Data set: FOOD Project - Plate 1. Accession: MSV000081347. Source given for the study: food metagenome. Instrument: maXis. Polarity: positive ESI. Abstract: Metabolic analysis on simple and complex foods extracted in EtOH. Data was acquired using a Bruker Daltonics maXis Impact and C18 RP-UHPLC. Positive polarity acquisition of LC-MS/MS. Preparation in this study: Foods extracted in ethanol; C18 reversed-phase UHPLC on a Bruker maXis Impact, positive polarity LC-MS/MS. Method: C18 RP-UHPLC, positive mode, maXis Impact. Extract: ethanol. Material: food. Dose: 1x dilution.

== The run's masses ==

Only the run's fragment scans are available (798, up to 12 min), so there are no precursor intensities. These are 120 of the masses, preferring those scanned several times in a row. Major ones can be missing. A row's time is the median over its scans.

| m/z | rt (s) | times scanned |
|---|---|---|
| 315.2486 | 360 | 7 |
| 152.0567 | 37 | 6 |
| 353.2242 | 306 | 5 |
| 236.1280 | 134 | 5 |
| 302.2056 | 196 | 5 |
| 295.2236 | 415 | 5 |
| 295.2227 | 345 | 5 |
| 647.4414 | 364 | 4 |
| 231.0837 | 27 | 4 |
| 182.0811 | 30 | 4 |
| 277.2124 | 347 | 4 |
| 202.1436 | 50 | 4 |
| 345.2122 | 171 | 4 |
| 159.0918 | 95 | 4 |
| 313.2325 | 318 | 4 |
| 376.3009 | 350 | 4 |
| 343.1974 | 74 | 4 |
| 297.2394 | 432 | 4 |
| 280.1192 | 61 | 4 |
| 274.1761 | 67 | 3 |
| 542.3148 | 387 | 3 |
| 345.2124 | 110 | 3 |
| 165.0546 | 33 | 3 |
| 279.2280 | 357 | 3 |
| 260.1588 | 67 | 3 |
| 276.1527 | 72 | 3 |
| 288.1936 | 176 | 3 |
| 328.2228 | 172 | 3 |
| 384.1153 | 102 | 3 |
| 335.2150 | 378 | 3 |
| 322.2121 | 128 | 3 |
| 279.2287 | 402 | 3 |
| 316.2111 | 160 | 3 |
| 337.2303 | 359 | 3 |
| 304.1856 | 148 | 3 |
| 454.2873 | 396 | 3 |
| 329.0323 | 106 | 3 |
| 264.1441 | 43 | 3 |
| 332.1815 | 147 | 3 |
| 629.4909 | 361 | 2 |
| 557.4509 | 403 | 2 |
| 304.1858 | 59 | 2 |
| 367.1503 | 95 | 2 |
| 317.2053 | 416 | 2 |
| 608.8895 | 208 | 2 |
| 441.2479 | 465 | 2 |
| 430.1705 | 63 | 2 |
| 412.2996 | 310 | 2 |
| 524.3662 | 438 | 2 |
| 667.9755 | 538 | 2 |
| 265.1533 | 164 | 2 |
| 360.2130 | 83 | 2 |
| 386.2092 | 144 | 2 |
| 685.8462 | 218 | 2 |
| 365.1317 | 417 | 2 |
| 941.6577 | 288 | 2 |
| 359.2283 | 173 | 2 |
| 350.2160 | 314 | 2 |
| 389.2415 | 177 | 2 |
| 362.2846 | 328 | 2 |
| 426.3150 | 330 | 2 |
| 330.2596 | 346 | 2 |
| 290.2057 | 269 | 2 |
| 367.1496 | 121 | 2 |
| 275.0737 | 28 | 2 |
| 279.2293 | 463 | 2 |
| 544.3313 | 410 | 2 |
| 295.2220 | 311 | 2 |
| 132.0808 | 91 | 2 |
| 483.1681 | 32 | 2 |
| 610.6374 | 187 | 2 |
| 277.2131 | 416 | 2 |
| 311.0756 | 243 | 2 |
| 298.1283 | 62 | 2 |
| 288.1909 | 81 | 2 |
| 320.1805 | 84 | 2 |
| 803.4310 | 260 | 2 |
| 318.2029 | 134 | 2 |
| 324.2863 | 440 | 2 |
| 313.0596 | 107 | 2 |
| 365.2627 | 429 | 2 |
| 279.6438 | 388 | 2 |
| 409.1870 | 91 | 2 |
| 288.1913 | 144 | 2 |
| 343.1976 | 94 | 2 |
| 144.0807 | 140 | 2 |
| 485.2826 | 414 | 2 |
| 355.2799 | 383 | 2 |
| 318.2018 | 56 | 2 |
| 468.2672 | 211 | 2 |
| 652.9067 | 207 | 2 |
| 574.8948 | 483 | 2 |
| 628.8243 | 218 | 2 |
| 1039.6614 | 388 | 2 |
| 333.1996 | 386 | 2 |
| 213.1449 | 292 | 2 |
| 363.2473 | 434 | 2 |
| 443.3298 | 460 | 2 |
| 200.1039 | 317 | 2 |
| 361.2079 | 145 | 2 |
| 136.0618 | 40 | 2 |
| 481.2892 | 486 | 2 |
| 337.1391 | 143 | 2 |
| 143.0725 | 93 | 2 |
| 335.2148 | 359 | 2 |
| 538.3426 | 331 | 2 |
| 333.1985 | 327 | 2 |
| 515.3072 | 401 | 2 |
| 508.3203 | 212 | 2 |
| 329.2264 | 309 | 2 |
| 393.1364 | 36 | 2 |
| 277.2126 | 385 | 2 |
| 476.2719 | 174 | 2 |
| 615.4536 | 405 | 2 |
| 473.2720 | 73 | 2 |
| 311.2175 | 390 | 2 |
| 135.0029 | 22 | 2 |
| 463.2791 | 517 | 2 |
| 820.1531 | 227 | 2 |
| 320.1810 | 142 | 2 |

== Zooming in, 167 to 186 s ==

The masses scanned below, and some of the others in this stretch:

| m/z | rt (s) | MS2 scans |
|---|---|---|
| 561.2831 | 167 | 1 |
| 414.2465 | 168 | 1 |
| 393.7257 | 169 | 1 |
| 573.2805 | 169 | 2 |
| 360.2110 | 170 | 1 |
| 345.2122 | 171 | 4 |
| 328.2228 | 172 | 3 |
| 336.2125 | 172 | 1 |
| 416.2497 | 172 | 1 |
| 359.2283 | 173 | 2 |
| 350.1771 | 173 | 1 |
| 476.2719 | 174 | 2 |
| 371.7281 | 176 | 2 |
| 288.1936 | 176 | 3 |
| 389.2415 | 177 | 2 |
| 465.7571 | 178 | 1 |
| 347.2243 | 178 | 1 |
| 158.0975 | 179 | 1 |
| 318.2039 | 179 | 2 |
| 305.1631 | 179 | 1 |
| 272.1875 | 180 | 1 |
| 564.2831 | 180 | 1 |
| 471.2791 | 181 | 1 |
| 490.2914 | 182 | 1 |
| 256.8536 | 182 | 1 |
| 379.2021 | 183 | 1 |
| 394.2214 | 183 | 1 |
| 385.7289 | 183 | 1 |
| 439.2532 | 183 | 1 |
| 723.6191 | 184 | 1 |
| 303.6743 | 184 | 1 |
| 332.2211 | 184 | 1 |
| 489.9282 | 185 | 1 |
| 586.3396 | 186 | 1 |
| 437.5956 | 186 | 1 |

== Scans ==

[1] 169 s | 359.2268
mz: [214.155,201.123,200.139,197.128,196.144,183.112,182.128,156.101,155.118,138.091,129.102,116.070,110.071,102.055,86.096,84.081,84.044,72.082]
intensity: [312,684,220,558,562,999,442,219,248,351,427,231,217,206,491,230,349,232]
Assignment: Likely formula C16H30N4O5 ([M+H]+, ion C16H31N4O5+). Confidence 0.73.
Annotated peaks:
72.082 C4H10N+
84.044 C4H6NO+
84.081 C5H10N+
86.096 C5H12N+
102.055 C4H8NO2+
110.071 C5H8N3+
116.070 C5H10NO2+
138.091 C8H12NO+
155.118 C8H15N2O+
156.101 C8H14NO2+
182.128 C9H16N3O+
183.112 C9H15N2O2+
196.144 C10H18N3O+
197.128 C10H17N2O2+
200.139 C9H18N3O2+
201.123 C9H17N2O3+
214.155 C10H20N3O2+

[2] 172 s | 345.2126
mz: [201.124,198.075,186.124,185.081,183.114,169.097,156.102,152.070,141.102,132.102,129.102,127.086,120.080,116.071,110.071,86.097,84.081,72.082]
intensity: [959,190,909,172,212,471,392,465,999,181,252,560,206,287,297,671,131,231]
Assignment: Likely formula C15H28N4O5 ([M+H]+, ion C15H29N4O5+). Confidence 0.97.
Annotated peaks:
84.081 C5H10N+
86.097 C5H12N+
110.071 C5H8N3+
116.071 C5H10NO2+
120.080 C8H10N+
127.086 C6H11N2O+
132.102 C6H14NO2+
141.102 C7H13N2O+
152.070 C8H10NO2+
156.102 C8H14NO2+
169.097 C8H13N2O2+
183.114 C9H15N2O2+
185.081 C9H13O4+
186.124 C8H16N3O2+
198.075 C9H12NO4+
201.124 C9H17N2O3+
Possible structures for C15H28N4O5 [M+H]+ (probability):
0.19 Asn-Val-Leu, CC(C)CC(NC(=O)C(NC(=O)C(N)CC(N)=O)C(C)C)C(=O)O
0.05 Asn-Val-Ile, CCC(C)C(NC(=O)C(NC(=O)C(N)CC(N)=O)C(C)C)C(=O)O
0.76 other

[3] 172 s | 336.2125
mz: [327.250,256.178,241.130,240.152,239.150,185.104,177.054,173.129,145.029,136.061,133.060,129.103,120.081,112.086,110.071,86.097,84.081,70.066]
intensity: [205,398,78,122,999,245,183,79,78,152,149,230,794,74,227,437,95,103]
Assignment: Ion formula C14H30N3O6+; adduct and structure open. Another ion of the same compound would help confirm this. Confidence 0.93.
Annotated peaks:
70.066 C4H8N+
84.081 C5H10N+
86.097 C5H12N+
110.071 C5H8N3+
112.086 C5H10N3+
120.081 C8H10N+
133.060 C4H9N2O3+
136.061 C4H10NO4+
145.029 C9H5O2+
173.129 C8H17N2O2+
177.054 C10H9O3+
239.150 C10H23O6+ (C4H7N3 lost)

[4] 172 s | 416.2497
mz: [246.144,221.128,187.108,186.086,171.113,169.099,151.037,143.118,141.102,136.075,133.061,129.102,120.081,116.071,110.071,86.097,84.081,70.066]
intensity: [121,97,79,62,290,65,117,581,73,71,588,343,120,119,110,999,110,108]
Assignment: Best ion formula, uncertain: C18H34N5O6+. Confidence 0.57.
Annotated peaks:
70.066 C4H8N+
84.081 C5H10N+
86.097 C5H12N+
110.071 C5H8N3+
116.071 C5H10NO2+
120.081 C8H10N+
133.061 C4H9N2O3+
136.075 C8H10NO+
141.102 C7H13N2O+
143.118 C7H15N2O+
151.037 C6H5N3O2+•
171.113 C8H15N2O2+
186.086 C7H12N3O3+
187.108 C8H15N2O3+
221.128 C12H17N2O2+
246.144 C10H20N3O4+

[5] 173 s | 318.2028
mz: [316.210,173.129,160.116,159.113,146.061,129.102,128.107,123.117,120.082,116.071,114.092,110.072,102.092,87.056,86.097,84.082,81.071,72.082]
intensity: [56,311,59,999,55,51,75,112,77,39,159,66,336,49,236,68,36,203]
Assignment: Likely formula C14H27N3O5 ([M+H]+, ion C14H28N3O5+). Confidence 0.96. Class: Carboxylic acids and derivatives.
Annotated peaks:
84.082 C5H10N+
86.097 C5H12N+
87.056 C3H7N2O+
102.092 C5H12NO+
110.072 C5H8N3+
114.092 C6H12NO+
123.117 C9H15+
128.107 C7H14NO+
146.061 C9H8NO+
159.113 C7H15N2O2+
173.129 C8H17N2O2+
Possible structures for C14H27N3O5 [M+H]+ (probability):
0.14 Ser-Val-Leu, CC(C)CC(NC(=O)C(NC(=O)C(N)CO)C(C)C)C(=O)O
0.07 Ser-Val-Ile, CCC(C)C(NC(=O)C(NC(=O)C(N)CO)C(C)C)C(=O)O
0.79 other

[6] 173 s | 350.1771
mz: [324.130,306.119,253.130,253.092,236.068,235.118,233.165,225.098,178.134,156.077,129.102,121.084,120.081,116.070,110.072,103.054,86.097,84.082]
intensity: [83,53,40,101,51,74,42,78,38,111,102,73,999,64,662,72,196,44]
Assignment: Fragments with one fitting formula: 120.081 C8H10N+, 116.070 C5H10NO2+, 103.054 C8H7+, 86.097 C5H12N+.

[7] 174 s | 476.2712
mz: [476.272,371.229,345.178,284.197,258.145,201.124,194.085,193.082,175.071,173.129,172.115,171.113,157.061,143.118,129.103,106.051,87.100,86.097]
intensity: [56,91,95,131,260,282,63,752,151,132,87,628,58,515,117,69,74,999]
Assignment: Fragments with one fitting formula: 86.097 C5H12N+.

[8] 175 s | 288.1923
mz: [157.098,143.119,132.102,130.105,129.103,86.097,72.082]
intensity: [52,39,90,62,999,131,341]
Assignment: Likely formula C13H25N3O4 ([M+H]+, ion C13H26N3O4+). Confidence 0.99. Class: Carboxylic acids and derivatives.
Annotated peaks:
86.097 C5H12N+
132.102 C6H14NO2+
157.098 C7H13N2O2+
Possible structures for C13H25N3O4 [M+H]+ (probability):
0.32 Gly-Val-Leu, CC(C)CC(NC(=O)C(NC(=O)CN)C(C)C)C(=O)O
0.07 Gly-Val-Ile, CCC(C)C(NC(=O)C(NC(=O)CN)C(C)C)C(=O)O
0.61 other

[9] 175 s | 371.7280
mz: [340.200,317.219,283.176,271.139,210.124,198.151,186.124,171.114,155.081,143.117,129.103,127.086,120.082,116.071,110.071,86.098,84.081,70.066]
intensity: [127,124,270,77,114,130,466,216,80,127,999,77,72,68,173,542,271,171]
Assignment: Fragments with one fitting formula: 116.071 C5H10NO2+, 84.081 C5H10N+, 70.066 C4H8N+.

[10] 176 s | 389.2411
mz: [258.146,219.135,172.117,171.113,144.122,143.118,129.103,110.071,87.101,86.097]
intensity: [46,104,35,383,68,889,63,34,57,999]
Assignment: Likely formula C17H32N4O6 ([M+H]+, ion C17H33N4O6+). Confidence 0.96.
Annotated peaks:
86.097 C5H12N+
143.118 C7H15N2O+
171.113 C8H15N2O2+
219.135 C9H19N2O4+

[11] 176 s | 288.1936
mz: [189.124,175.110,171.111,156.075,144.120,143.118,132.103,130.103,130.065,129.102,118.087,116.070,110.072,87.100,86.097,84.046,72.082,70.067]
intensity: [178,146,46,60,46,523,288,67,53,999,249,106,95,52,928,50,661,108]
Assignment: Likely formula C13H25N3O4 ([M+H]+, ion C13H26N3O4+). Confidence 0.97.
Annotated peaks:
84.046 C4H6NO+
86.097 C5H12N+
110.072 C5H8N3+
116.070 C5H10NO2+
118.087 C5H12NO2+
130.065 C9H8N+
143.118 C7H15N2O+
175.110 C10H13N3+•
189.124 C8H17N2O3+ (C5H9NO lost)
Possible structures for C13H25N3O4 [M+H]+ (probability):
0.07 Gly-Ile-Val, CCC(C)C(NC(=O)CN)C(=O)NC(C(=O)O)C(C)C
0.06 Gly-Val-Ile, CCC(C)C(NC(=O)C(NC(=O)CN)C(C)C)C(=O)O
0.87 other

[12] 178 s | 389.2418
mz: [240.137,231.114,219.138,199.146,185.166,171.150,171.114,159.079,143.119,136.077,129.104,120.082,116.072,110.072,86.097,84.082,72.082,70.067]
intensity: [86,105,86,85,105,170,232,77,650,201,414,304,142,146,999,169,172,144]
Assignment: Likely formula C17H32N4O6 ([M+H]+, ion C17H33N4O6+). Confidence 0.94.
Annotated peaks:
84.082 C5H10N+
86.097 C5H12N+
110.072 C5H8N3+
116.072 C5H10NO2+
120.082 C8H10N+
136.077 C8H10NO+
143.119 C7H15N2O+
171.114 C8H15N2O2+
171.150 C9H19N2O+
185.166 C10H21N2O+
199.146 C10H19N2O2+
219.138 C14H19O2+

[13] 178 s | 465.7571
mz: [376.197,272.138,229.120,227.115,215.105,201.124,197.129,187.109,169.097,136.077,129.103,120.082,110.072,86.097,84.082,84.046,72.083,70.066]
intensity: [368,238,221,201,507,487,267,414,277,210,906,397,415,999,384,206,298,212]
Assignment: Fragments with one fitting formula: 86.097 C5H12N+, 70.066 C4H8N+.

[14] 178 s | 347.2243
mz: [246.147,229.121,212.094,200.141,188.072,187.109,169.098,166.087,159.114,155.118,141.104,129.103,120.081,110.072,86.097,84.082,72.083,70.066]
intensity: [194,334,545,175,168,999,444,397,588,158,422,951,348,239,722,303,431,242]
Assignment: Fragments with one fitting formula: 120.081 C8H10N+, 86.097 C5H12N+, 84.082 C5H10N+, 70.066 C4H8N+.

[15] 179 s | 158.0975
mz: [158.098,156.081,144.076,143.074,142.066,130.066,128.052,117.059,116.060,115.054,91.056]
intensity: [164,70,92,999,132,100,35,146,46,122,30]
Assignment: Likely formula C11H11N ([M+H]+, ion C11H12N+). Confidence 0.79.
Annotated peaks:
115.054 C9H7+ (C2H5N lost)
130.066 C9H8N+ (C2H4 lost)
142.066 C10H8N+ (CH4 lost)
143.074 C10H9N+•
158.098 C11H12N+ (precursor)

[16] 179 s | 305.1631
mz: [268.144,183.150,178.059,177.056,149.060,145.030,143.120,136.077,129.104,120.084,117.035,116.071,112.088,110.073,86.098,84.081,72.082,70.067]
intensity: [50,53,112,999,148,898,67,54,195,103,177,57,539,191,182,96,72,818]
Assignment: Likely formula C15H20N4O3 ([M+H]+, ion C15H21N4O3+).

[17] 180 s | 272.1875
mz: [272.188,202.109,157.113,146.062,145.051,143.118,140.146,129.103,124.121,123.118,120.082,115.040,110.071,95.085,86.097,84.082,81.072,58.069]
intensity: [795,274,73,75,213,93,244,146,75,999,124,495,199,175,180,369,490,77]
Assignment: Losses from the precursor: C5H8O4 to 140.146. Fragments with one fitting formula: 86.097 C5H12N+, 84.082 C5H10N+.

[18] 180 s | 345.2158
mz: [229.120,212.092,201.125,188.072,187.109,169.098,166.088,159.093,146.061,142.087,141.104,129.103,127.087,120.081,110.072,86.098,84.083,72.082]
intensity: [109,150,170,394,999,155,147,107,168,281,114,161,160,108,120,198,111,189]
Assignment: Likely formula C15H28N4O5 ([M+H]+, ion C15H29N4O5+). Confidence 0.93. Class: Polypeptides.
Annotated peaks:
110.072 C5H8N3+
120.081 C8H10N+
127.087 C6H11N2O+
142.087 C7H12NO2+
146.061 C9H8NO+
169.098 C8H13N2O2+
187.109 C11H13N3+•
188.072 C11H10NO2+
201.125 C9H17N2O3+
212.092 C10H14NO4+
229.120 C13H15N3O+•
Possible structures for C15H28N4O5 [M+H]+ (probability):
0.09 Val-Asn-Leu, CC(C)CC(NC(=O)C(CC(N)=O)NC(=O)C(N)C(C)C)C(=O)O
0.09 Val-Asn-Ile, CCC(C)C(NC(=O)C(CC(N)=O)NC(=O)C(N)C(C)C)C(=O)O
0.82 other

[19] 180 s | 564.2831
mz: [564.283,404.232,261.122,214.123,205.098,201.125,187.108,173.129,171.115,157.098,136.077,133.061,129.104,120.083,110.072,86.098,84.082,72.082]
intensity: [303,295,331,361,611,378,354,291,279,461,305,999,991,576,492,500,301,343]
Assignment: Fragments with one fitting formula: 136.077 C8H10NO+, 84.082 C5H10N+.

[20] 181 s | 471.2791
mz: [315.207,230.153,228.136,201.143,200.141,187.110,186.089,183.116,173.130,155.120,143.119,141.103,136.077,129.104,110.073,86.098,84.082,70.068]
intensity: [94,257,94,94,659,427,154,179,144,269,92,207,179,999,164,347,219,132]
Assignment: Fragments with one fitting formula: 141.103 C7H13N2O+.

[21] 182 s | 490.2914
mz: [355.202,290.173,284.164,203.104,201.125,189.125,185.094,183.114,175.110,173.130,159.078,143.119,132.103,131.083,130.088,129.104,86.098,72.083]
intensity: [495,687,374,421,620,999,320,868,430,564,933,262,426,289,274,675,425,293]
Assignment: Fragments with one fitting formula: 132.103 C6H14NO2+.

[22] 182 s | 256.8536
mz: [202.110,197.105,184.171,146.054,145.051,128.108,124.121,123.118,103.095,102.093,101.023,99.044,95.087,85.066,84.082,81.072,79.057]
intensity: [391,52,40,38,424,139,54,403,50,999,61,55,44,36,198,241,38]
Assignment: Unknown.

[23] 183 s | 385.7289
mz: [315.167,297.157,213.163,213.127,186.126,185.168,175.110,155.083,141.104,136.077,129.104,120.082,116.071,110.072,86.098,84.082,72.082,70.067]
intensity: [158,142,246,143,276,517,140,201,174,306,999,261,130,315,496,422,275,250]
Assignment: Fragments with one fitting formula: 116.071 C5H10NO2+, 84.082 C5H10N+.

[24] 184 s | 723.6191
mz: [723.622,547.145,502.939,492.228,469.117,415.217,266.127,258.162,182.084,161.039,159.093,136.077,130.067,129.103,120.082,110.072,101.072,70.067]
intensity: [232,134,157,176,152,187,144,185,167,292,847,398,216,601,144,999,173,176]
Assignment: Fragments with one fitting formula: 136.077 C8H10NO+, 120.082 C8H10N+, 101.072 C4H9N2O+.

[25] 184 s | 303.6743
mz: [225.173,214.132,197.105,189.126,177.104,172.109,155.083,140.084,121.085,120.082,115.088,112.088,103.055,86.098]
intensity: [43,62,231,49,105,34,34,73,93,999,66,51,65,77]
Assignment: Fragments with one fitting formula: 103.055 C8H7+.

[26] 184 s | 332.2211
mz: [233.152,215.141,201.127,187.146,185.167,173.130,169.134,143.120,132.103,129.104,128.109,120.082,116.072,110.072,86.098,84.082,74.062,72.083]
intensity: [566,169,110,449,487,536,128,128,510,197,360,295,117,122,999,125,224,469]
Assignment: Likely formula C15H29N3O5 ([M+H]+, ion C15H30N3O5+). Some main peaks are unassigned, so the spectrum may be mixed.

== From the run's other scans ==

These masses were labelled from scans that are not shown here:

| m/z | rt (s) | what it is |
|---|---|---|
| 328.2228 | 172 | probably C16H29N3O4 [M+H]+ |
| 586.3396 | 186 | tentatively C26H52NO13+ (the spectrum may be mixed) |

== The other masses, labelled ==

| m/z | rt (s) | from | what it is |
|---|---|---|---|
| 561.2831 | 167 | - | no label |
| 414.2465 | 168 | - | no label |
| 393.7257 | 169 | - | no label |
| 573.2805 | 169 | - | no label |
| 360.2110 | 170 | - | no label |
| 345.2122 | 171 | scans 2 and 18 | probably C15H28N4O5 [M+H]+ |
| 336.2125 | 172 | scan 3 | probably C14H30N3O6+ |
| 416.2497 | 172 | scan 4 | tentatively C18H34N5O6+ |
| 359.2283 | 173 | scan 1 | probably C16H30N4O5 [M+H]+ |
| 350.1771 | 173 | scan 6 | no label |
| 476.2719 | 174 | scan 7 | no label |
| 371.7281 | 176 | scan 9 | no label |
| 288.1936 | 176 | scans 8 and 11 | probably C13H25N3O4 [M+H]+ |
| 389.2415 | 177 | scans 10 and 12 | probably C17H32N4O6 [M+H]+ |
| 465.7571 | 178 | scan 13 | no label |
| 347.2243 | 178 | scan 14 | no label |
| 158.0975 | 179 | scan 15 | probably C11H11N [M+H]+ |
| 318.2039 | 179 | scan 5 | probably C14H27N3O5 [M+H]+ |
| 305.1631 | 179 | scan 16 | probably C15H20N4O3 [M+H]+ |
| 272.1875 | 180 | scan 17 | no label |
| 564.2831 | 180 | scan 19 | no label |
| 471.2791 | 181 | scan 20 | no label |
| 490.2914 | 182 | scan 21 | no label |
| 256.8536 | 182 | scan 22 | no label |
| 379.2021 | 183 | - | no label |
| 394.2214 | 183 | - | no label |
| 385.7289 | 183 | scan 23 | no label |
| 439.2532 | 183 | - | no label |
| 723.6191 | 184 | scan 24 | no label |
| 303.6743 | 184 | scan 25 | no label |
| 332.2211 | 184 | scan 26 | probably C15H29N3O5 [M+H]+ (the spectrum may be mixed) |
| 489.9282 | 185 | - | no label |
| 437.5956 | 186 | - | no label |